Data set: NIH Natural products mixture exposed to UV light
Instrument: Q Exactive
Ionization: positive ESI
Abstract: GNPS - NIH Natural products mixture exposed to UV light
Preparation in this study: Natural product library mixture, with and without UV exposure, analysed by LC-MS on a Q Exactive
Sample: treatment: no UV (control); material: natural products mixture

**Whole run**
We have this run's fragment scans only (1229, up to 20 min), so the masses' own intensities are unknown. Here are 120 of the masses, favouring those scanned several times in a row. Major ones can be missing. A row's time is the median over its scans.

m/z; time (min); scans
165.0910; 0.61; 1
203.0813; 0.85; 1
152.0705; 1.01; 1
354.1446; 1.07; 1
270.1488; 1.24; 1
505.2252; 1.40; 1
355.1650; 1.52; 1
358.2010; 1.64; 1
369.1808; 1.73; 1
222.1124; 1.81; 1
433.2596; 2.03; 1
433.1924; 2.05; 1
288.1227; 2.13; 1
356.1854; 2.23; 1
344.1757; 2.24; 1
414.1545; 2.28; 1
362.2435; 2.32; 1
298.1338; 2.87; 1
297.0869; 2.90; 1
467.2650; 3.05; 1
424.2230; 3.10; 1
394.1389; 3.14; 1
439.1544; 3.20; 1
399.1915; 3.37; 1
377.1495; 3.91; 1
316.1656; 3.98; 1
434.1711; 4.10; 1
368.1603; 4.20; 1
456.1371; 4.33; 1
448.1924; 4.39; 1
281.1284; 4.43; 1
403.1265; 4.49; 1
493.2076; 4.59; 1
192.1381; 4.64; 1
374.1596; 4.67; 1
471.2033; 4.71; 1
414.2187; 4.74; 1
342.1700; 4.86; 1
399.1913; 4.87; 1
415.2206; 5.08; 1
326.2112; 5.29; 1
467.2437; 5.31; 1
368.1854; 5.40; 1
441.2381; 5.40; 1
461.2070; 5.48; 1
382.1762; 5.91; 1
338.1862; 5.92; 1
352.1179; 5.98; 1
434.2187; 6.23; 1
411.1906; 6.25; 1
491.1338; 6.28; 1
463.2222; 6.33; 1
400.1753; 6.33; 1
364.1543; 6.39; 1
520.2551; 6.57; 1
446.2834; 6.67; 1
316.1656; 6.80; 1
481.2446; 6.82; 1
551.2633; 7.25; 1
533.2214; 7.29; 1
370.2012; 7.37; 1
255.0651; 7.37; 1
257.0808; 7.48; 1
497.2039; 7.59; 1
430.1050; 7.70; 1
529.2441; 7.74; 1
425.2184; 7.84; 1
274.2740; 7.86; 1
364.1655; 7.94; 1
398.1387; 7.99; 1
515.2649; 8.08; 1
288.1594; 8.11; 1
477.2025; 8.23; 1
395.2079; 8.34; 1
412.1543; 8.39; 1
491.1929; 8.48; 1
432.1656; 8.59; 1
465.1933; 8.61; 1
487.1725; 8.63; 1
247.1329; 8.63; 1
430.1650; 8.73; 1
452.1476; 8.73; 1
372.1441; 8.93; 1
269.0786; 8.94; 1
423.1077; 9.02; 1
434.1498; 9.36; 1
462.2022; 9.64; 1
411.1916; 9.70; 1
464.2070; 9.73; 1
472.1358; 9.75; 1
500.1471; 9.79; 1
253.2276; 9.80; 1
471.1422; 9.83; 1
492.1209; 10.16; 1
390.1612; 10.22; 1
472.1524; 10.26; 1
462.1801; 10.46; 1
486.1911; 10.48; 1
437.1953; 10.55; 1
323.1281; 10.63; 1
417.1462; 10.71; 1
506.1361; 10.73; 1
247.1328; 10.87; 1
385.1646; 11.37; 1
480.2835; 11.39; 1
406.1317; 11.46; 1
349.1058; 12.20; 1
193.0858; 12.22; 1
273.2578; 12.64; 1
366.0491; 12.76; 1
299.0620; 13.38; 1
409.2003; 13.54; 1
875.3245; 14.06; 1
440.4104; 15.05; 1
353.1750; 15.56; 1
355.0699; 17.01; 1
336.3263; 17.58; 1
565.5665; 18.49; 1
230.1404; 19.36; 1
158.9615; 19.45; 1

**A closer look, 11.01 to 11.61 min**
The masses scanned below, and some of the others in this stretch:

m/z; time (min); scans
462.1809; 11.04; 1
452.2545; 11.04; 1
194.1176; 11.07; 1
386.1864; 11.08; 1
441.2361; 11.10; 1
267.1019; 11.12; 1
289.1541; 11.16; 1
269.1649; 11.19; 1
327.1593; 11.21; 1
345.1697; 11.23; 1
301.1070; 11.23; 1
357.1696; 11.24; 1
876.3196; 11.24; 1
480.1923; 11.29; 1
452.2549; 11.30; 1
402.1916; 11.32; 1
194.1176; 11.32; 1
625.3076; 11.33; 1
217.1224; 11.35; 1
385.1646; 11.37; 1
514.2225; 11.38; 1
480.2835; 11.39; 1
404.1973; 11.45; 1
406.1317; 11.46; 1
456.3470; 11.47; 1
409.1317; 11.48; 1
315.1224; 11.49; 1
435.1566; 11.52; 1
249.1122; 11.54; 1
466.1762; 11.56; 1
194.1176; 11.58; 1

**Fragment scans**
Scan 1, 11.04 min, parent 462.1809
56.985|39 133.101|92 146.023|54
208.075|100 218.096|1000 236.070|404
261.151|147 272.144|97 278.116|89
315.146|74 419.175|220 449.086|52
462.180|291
Neutral losses: HNCO to 419.175. By mass alone: 133.101 C10H13+.

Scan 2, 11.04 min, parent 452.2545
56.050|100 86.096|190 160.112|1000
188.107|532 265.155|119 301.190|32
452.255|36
C26H34N3O4+; most likely C26H33N3O4 as [M+H]+. No structure assigned. (p = 0.98). Likely class: Carboxylic acids and derivatives.
Fragment ions: 56.050 C3H6N+; 86.096 C5H12N+; 160.112 C11H14N+; 188.107 C12H14NO+; 265.155 C14H21N2O3+; 452.255 C26H34N3O4+ (precursor)

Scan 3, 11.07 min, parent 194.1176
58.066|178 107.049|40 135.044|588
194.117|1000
Tentatively (4-carboxyphenyl)methyl-trimethylazanium, C[N+](C)(C)Cc1ccc(C(=O)O)cc1 or a related isomer (C11H16NO2, [M]+). (p = 0.52).
Fragment ions: 58.066 C3H8N+; 107.049 C7H7O+ loss of C4H9NO; 135.044 C8H7O2+ loss of C3H9N; 194.117 C11H16NO2+ (precursor)
Ranked candidates for C11H16NO2 [M]+: 0.39 (4-carboxyphenyl)methyl-trimethylazanium, C[N+](C)(C)Cc1ccc(C(=O)O)cc1; 0.06 (3-carboxyphenyl)methyl-trimethylazanium, C[N+](C)(C)Cc1cccc(C(=O)O)c1; 0.55 other

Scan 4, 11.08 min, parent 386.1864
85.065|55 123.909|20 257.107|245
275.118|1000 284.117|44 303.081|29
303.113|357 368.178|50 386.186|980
Tentatively Cc1ccc(-c2[nH]c(C(=O)NCC3CCCO3)cc3c4ccccc4nc2-3)cc1 or a related isomer (C24H23N3O2, [M+H]+). (p = 0.52).
Fragment ions: 85.065 C5H9O+; 257.107 C18H13N2+; 275.118 C18H15N2O+; 284.117 C19H14N3+; 303.113 C19H15N2O2+ loss of C5H9N; 386.186 C24H24N3O2+ (precursor)
Ranked candidates for C24H23N3O2 [M+H]+: 0.36 Cc1ccc(-c2[nH]c(C(=O)NCC3CCCO3)cc3c4ccccc4nc2-3)cc1; 0.09 Cc1ccccc1-c1nc(C(=O)NCC2CCCO2)cc2c1[nH]c1ccccc12; 0.55 other

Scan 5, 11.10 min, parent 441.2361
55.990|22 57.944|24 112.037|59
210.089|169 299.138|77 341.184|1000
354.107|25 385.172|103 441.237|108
Neutral losses: C4H8 to 385.172. Formula candidates: C23H34N2NaO5+ 0.14.

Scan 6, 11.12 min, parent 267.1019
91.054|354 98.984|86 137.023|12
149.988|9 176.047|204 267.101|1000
The ion is C17H15O3+. (p = 1.00).
Fragment ions: 91.054 C7H7+; 176.047 C10H8O3+•; 267.101 C17H15O3+ (precursor)

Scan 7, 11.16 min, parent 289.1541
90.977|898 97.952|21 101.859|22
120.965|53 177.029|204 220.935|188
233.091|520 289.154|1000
Ion formula probably C12H27NaO4P+.

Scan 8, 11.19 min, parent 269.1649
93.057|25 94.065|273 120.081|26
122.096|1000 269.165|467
C17H21N2O+; most likely C17H20N2O as [M+H]+. No structure assigned. (p = 0.95).
Fragment ions: 94.065 C6H8N+; 122.096 C8H12N+; 269.165 C17H21N2O+ (precursor)

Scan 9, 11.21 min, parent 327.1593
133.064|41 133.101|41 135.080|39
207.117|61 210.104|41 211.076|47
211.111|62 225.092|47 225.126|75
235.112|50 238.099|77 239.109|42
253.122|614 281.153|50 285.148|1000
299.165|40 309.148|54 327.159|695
The ion is C20H23O4+. (p = 0.99).
Fragment ions: 133.064 C9H9O+; 133.101 C10H13+; 207.117 C16H15+; 211.076 C14H11O2+; 211.111 C15H15O+; 225.092 C15H13O2+; 225.126 C16H17O+; 235.112 C17H15O+ loss of C3H8O3; 253.122 C17H17O2+ loss of C3H6O2; 281.153 C19H21O2+ loss of CH2O2; 285.148 C18H21O3+ loss of C2H2O; 309.148 C20H21O3+ loss of H2O; 327.159 C20H23O4+ (precursor)

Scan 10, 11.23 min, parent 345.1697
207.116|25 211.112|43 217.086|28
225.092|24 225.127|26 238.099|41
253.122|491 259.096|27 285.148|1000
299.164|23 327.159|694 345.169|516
The ion is C20H25O5+. (p = 1.00).
Fragment ions: 211.112 C15H15O+; 253.122 C17H17O2+ loss of C3H8O3; 285.148 C18H21O3+ loss of C2H4O2; 327.159 C20H23O4+ loss of H2O; 345.169 C20H25O5+ (precursor)

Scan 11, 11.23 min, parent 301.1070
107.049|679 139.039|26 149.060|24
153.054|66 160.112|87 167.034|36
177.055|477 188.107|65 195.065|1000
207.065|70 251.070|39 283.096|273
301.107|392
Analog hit: 1-(2,6-dimethoxyphenyl)-3-(4-hydroxyphenyl)propan-1-one | COc1cccc(OC)c1C(=O)CCc1ccc(O)cc1 | [M+H]+ | delta +13.9793 | +O -H2. Likely C17H16O5, observed as [M+H]+. Reads as CH2 oxidized to a carbonyl. The scaffold is a hypothesis.
Fragment ions: 107.049 C7H7O+; 149.060 C9H9O2+; 153.054 C8H9O3+; 177.055 C10H9O3+; 195.065 C10H11O4+; 207.065 C11H11O4+ loss of C6H6O; 283.096 C17H15O4+ loss of H2O; 301.107 C17H17O5+ (precursor)

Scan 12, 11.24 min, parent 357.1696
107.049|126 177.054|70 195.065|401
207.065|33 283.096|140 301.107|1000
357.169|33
The ion is C21H25O5+. (p = 1.00). Likely class: Linear 1,3-diarylpropanoids.
Fragment ions: 107.049 C7H7O+; 177.054 C10H9O3+; 195.065 C10H11O4+; 283.096 C17H15O4+ loss of C4H10O; 301.107 C17H17O5+ loss of C4H8; 357.169 C21H25O5+ (precursor)

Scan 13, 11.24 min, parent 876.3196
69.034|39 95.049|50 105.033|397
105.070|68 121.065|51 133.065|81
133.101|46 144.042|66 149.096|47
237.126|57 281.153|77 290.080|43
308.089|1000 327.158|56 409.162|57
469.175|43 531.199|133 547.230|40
Tentatively Paclitaxel, CC(=O)OC1C(=O)C2(C)C(O)CC3OCC3(OC(C)=O)C2C(OC(=O)c2ccccc2)C2(O)CC(OC(=O)C(O)C(NC(=O)c3ccccc3)c3ccccc3)C(C)=C1C2(C)C (C47H51NO14, [M+Na]+). (p = 0.54).
Fragment ions: 95.049 C6H7O+; 105.033 C7H5O+; 105.070 C8H9+; 121.065 C8H9O+; 133.065 C9H9O+; 133.101 C10H13+; 144.042 C7H7NNaO+; 149.096 C10H13O+; 281.153 C19H21O2+; 290.080 C18H12NO3+; 308.089 C16H15NNaO4+; 327.158 C20H23O4+; 409.162 C22H26NaO6+; 531.199 C29H32NaO8+; 547.230 C30H36NaO8+
Ranked candidates for C47H51NO14 [M+Na]+: 0.54 Paclitaxel, CC(=O)OC1C(=O)C2(C)C(O)CC3OCC3(OC(C)=O)C2C(OC(=O)c2ccccc2)C2(O)CC(OC(=O)C(O)C(NC(=O)c3ccccc3)c3ccccc3)C(C)=C1C2(C)C; 0.05 CC(=O)OC1C(=O)C2(C)C(O)CC3OCC3(OC(=O)c3ccccc3)C2C(OC(C)=O)C2(O)CC(OC(=O)C(O)C(NC(=O)c3ccccc3)c3ccccc3)C(C)=C1C2(C)C; 0.04 CC(=O)OC1C(=O)C2(C)C(O)CC(OC(C)=O)C3(CO3)C2C(OC(=O)c2ccccc2)C2(O)CC(OC(=O)C(O)C(NC(=O)c3ccccc3)c3ccccc3)C(C)=C1C2(C)C; 0.37 other

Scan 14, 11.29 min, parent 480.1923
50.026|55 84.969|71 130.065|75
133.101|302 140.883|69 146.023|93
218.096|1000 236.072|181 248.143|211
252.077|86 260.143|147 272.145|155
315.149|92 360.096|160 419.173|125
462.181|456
C29H26N3O4+; most likely C29H25N3O4 as [M+H]+. No structure assigned. (p = 0.76).
Fragment ions: 130.065 C9H8N+; 133.101 C10H13+; 218.096 C16H12N+; 248.143 C18H18N+; 252.077 C14H10N3O2+; 260.143 C19H18N+; 315.149 C21H19N2O+; 462.181 C29H24N3O3+ loss of H2O

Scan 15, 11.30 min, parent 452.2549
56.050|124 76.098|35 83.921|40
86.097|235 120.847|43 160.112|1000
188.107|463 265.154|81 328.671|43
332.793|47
C26H34N3O4+; most likely C26H33N3O4 as [M+H]+. No structure assigned. (p = 0.97). Likely class: Carboxylic acids and derivatives.
Fragment ions: 56.050 C3H6N+; 86.097 C5H12N+; 160.112 C11H14N+; 188.107 C12H14NO+; 265.154 C14H21N2O3+

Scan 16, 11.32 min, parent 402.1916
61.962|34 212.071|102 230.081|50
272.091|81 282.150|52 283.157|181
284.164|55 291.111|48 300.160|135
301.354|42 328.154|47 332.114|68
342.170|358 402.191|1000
Ion formula probably C22H28NO6+. (p = 0.70).
Fragment ions: 212.071 C13H10NO2+; 230.081 C13H12NO3+; 272.091 C15H14NO4+; 282.150 C18H20NO2+; 283.157 C18H21NO2+•; 284.164 C18H22NO2+; 300.160 C18H22NO3+; 328.154 C19H22NO4+ loss of C3H6O2; 342.170 C20H24NO4+ loss of C2H4O2; 402.191 C22H28NO6+ (precursor)
Ranked candidates for C22H27NO6 [M+H]+: 0.11 CCC(C)C=C(C)C=Cc1cc2c(cn1)C(=O)C(C)(OC(C)=O)C2(O)C(=O)OC; 0.03 CCC(C)C=C(C)C=Cc1cc2c(cn1)C(=O)C(C)(O)C2(OC(C)=O)C(=O)OC (in silico); 0.03 COc1ccc2c3c1OC1C(OC(C)=O)CCC4(OC(C)=O)C(C2)N(C)CCC314; 0.83 other

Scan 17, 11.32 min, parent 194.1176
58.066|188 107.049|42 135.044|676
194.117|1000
Tentatively (4-carboxyphenyl)methyl-trimethylazanium, C[N+](C)(C)Cc1ccc(C(=O)O)cc1 or a related isomer (C11H16NO2, [M]+). (p = 0.52).
Fragment ions: 58.066 C3H8N+; 107.049 C7H7O+ loss of C4H9NO; 135.044 C8H7O2+ loss of C3H9N; 194.117 C11H16NO2+ (precursor)
Ranked candidates for C11H16NO2 [M]+: 0.39 (4-carboxyphenyl)methyl-trimethylazanium, C[N+](C)(C)Cc1ccc(C(=O)O)cc1; 0.06 (3-carboxyphenyl)methyl-trimethylazanium, C[N+](C)(C)Cc1cccc(C(=O)O)c1; 0.55 other

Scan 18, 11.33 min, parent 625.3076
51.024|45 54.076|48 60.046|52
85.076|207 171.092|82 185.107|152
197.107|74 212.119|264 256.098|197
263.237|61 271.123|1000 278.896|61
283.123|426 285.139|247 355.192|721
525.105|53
By mass alone: 171.092 C11H11N2+, 85.076 C4H9N2+.

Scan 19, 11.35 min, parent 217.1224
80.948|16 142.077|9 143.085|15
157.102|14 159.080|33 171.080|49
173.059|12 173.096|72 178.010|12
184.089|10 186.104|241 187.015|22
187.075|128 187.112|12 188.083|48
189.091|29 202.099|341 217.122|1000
The ion is C14H17O2+. (p = 1.00).
Fragment ions: 143.085 C11H11+ loss of C3H6O2; 157.102 C12H13+ loss of C2H4O2; 159.080 C11H11O+ loss of C3H6O; 171.080 C12H11O+ loss of C2H6O; 173.096 C12H13O+ loss of C2H4O; 186.104 C13H14O+•; 187.075 C12H11O2+ loss of C2H6; 188.083 C12H12O2+•; 189.091 C12H13O2+ loss of C2H4; 202.099 C13H14O2+•; 217.122 C14H17O2+ (precursor)

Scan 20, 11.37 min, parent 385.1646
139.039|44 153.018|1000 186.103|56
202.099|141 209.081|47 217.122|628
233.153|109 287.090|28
Formula C22H24O6, ion [M+H]+. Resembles 2-[3,4-dimethoxy-2-(3-methylbut-2-enyl)phenyl]-5,7-dihydroxy-2,3-dihydrochromen-4-one (COc1ccc(C2CC(=O)c3c(O)cc(O)cc3O2)c(CC=C(C)C)c1OC) but not peak for peak; possibly an isomer.
Fragment ions: 139.039 C7H7O3+; 153.018 C7H5O4+; 202.099 C13H14O2+•; 209.081 C11H13O4+; 217.122 C14H17O2+; 233.153 C15H21O2+

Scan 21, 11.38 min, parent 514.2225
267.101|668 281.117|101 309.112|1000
The ion is C31H32NO6+. (p = 0.99). Likely class: Coumarins and derivatives.
Fragment ions: 267.101 C17H15O3+; 281.117 C18H17O3+; 309.112 C19H17O4+

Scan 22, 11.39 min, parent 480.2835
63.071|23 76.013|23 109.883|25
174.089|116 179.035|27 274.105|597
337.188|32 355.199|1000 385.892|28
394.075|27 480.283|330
Formula candidates: C26H39N3NaO4+ 0.14.

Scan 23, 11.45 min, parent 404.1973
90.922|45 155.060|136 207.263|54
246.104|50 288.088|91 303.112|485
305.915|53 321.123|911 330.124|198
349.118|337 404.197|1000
Ion formula probably C24H26N3O3+. (p = 0.60).
Fragment ions: 155.060 C10H7N2+; 303.112 C19H15N2O2+; 321.123 C19H17N2O3+ loss of C5H9N; 330.124 C20H16N3O2+ loss of C4H10O; 404.197 C24H26N3O3+ (precursor)
Ranked candidates for C24H25N3O3 [M+H]+: 0.16 CCCCNC(=O)c1cc2c([nH]c3ccccc32)c(-c2ccc(OC)cc2OC)n1; 0.06 CCCCNC(=O)c1cc2c([nH]c3ccccc32)c(-c2cc(OC)ccc2OC)n1; 0.03 CCC(C)NC(=O)c1cc2c([nH]c3ccccc32)c(-c2cc(OC)ccc2OC)n1; 0.03 COc1ccc(OC)c(-c2nc(C(=O)NCC(C)C)cc3c2[nH]c2ccccc23)c1; 0.72 other

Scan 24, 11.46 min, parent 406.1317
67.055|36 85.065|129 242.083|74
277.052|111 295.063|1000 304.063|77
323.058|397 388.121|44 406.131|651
Tentatively O=C(NCC1CCCO1)c1cc2c([nH]c3ccccc32)c(-c2cccc(Cl)c2)n1 (C23H20ClN3O2, [M+H]+). (p = 0.61).
Fragment ions: 85.065 C5H9O+; 277.052 C17H10ClN2+; 295.063 C17H12ClN2O+; 304.063 C18H11ClN3+; 323.058 C18H12ClN2O2+ loss of C5H9N; 388.121 C23H19ClN3O+ loss of H2O; 406.131 C23H21ClN3O2+ (precursor)
Ranked candidates for C23H20ClN3O2 [M+H]+: 0.61 O=C(NCC1CCCO1)c1cc2c([nH]c3ccccc32)c(-c2cccc(Cl)c2)n1; 0.18 O=C(NCC1CCCO1)c1cc2c([nH]c3ccccc32)c(-c2ccccc2Cl)n1; 0.21 other

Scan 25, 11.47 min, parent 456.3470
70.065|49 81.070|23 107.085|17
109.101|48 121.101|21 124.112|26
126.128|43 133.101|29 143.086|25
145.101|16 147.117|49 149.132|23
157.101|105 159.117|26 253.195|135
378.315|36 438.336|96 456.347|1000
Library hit: O-Acetylsolasodine; C29H45NO3; [M+H]+; C1CC2(NCC1C)OC1CC3C4CC=C5CC(OC(C)=O)CCC5(C)C4CCC3(C)C1C2C.
Fragment ions: 70.065 C4H8N+; 81.070 C6H9+; 107.085 C8H11+; 109.101 C8H13+; 121.101 C9H13+; 124.112 C8H14N+; 126.128 C8H16N+; 133.101 C10H13+; 143.086 C11H11+; 145.101 C11H13+; 147.117 C11H15+; 149.132 C11H17+; 157.101 C12H13+; 159.117 C12H15+; 253.195 C19H25+; 378.315 C27H40N+ loss of C2H6O3; 438.336 C29H44NO2+ loss of H2O; 456.347 C29H46NO3+ (precursor)

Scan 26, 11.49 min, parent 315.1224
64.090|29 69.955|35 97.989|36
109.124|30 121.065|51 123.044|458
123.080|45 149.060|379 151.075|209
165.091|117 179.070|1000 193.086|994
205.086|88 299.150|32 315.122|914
The ion is C18H19O5+. (p = 0.99).
Fragment ions: 121.065 C8H9O+; 123.044 C7H7O2+; 123.080 C8H11O+; 149.060 C9H9O2+; 151.075 C9H11O2+; 165.091 C10H13O2+; 179.070 C10H11O3+; 193.086 C11H13O3+; 205.086 C12H13O3+; 315.122 C18H19O5+ (precursor)

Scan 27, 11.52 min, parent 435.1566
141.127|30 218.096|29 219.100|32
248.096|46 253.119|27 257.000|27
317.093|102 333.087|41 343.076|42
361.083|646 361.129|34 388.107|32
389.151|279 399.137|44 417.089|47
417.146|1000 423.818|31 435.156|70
C23H28ClO6+; most likely C23H27ClO6 as [M+H]+. No structure assigned. (p = 0.95).
Fragment ions: 317.093 C18H18ClO3+; 361.083 C19H18ClO5+ loss of C4H10O; 389.151 C22H26ClO4+ loss of CH2O2; 417.146 C23H26ClO5+ loss of H2O; 435.156 C23H28ClO6+ (precursor)
Ranked candidates for C23H27ClO6 [M+H]+: 0.07 chaetomugilin D, CCC(C)C=CC1=CC2=C(Cl)C(=O)C3(C)OC4(O)C(C)C(C)OC(=O)C4C3C2=CO1; 0.03 CCC(C)C=CC1=CC2=C(Cl)C(=O)C3OC4(O)C(C)C(C)OC(=O)C4(C)C3C2=CO1; 0.90 other

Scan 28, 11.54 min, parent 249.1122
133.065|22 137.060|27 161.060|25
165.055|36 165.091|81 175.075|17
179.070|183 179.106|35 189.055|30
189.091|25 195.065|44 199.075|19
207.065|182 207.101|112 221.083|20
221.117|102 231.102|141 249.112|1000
C14H17O4+; most likely C14H16O4 as [M+H]+. No structure assigned. (p = 0.74).
Fragment ions: 133.065 C9H9O+; 137.060 C8H9O2+; 161.060 C10H9O2+ loss of C4H8O2; 165.055 C9H9O3+ loss of C5H8O; 165.091 C10H13O2+ loss of C4H4O2; 175.075 C11H11O2+ loss of C3H6O2; 179.070 C10H11O3+ loss of C4H6O; 179.106 C11H15O2+ loss of C3H2O2; 189.055 C11H9O3+ loss of C3H8O; 189.091 C12H13O2+ loss of C2H4O2; 195.065 C10H11O4+ loss of C4H6; 199.075 C13H11O2+; 207.065 C11H11O4+ loss of C3H6; 207.101 C12H15O3+ loss of C2H2O; 221.117 C13H17O3+ loss of CO; 231.102 C14H15O3+ loss of H2O; 249.112 C14H17O4+ (precursor)
Ranked candidates for C14H16O4 [M+H]+: 0.11 Remirol, C=C(C)C1Cc2c(cc(OC)c(C(C)=O)c2O)O1; 0.06 C=C(C)C1Cc2c(OC)cc(O)c(C(C)=O)c2O1; 0.03 C=C(C)C1Cc2cc(C(C)=O)c(O)c(OC)c2O1; 0.80 other

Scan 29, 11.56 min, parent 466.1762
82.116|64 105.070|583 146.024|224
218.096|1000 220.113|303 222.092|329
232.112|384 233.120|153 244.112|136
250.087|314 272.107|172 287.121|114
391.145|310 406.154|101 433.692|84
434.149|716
Tentatively COC(=O)c1ccccc1N1C(=O)C2Cc3c([nH]c4ccccc34)C(c3ccc(C)cc3)N2C1=O or a related isomer (C28H23N3O4, [M+H]+). (p = 0.50).
Fragment ions: 105.070 C8H9+; 218.096 C16H12N+; 220.113 C16H14N+; 222.092 C15H12NO+; 232.112 C17H14N+; 233.120 C17H15N+•; 244.112 C18H14N+; 272.107 C19H14NO+; 391.145 C26H19N2O2+ loss of C2H5NO2; 406.154 C26H20N3O2+ loss of C2H4O2; 434.149 C27H20N3O3+ loss of CH4O

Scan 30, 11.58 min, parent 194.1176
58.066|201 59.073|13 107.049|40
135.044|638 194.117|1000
Tentatively (4-carboxyphenyl)methyl-trimethylazanium, C[N+](C)(C)Cc1ccc(C(=O)O)cc1 or a related isomer (C11H16NO2, [M]+). (p = 0.52).
Fragment ions: 58.066 C3H8N+; 107.049 C7H7O+ loss of C4H9NO; 135.044 C8H7O2+ loss of C3H9N; 194.117 C11H16NO2+ (precursor)
Ranked candidates for C11H16NO2 [M]+: 0.39 (4-carboxyphenyl)methyl-trimethylazanium, C[N+](C)(C)Cc1ccc(C(=O)O)cc1; 0.06 (3-carboxyphenyl)methyl-trimethylazanium, C[N+](C)(C)Cc1cccc(C(=O)O)c1; 0.55 other

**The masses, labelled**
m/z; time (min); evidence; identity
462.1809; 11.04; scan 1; unknown
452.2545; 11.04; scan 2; probably C26H33N3O4 [M+H]+
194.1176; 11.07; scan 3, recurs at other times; tentatively (4-carboxyphenyl)methyl-trimethylazanium or an isomer, C11H16NO2 [M]+, usually a lab contaminant (perhaps background, or a peak's tail)
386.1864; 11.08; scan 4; tentatively Cc1ccc(-c2[nH]c(C(=O)NCC3CCCO3)cc3c4ccccc4nc2-3)cc1 or an isomer, C24H23N3O2 [M+H]+
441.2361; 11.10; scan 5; unknown
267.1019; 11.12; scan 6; C17H15O3+
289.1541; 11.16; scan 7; tentatively C12H27NaO4P+
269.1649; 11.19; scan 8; probably C17H20N2O [M+H]+
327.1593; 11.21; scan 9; C20H23O4+
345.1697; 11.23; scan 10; C20H25O5+
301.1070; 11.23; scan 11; probably C17H16O5 [M+H]+
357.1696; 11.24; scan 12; C21H25O5+
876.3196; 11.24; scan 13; tentatively Paclitaxel, C47H51NO14 [M+Na]+
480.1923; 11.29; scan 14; probably C29H25N3O4 [M+H]+
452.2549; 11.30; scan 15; probably C26H33N3O4 [M+H]+
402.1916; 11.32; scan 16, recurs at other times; tentatively C22H28NO6+ (perhaps background, or a peak's tail)
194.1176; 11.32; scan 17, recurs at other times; tentatively (4-carboxyphenyl)methyl-trimethylazanium or an isomer, C11H16NO2 [M]+, usually a lab contaminant (perhaps background, or a peak's tail)
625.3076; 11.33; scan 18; unknown
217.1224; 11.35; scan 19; C14H17O2+
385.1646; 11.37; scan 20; tentatively 2-[3,4-dimethoxy-2-(3-methylbut-2-enyl)phenyl]-5,7-dihydroxy-2,3-dihydrochromen-4-one or an isomer, C22H24O6 [M+H]+
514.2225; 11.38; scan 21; C31H32NO6+
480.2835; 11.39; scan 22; unknown
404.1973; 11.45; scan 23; tentatively C24H26N3O3+
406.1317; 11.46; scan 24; tentatively O=C(NCC1CCCO1)c1cc2c([nH]c3ccccc32)c(-c2cccc(Cl)c2)n1, C23H20ClN3O2 [M+H]+
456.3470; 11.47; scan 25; putatively O-Acetylsolasodine, C29H45NO3 [M+H]+
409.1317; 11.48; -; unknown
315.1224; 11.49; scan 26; C18H19O5+
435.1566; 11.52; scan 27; probably C23H27ClO6 [M+H]+
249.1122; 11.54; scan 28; probably C14H16O4 [M+H]+
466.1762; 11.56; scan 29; tentatively COC(=O)c1ccccc1N1C(=O)C2Cc3c([nH]c4ccccc34)C(c3ccc(C)cc3)N2C1=O or an isomer, C28H23N3O4 [M+H]+
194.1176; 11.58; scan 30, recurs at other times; tentatively (4-carboxyphenyl)methyl-trimethylazanium or an isomer, C11H16NO2 [M]+, usually a lab contaminant (perhaps background, or a peak's tail)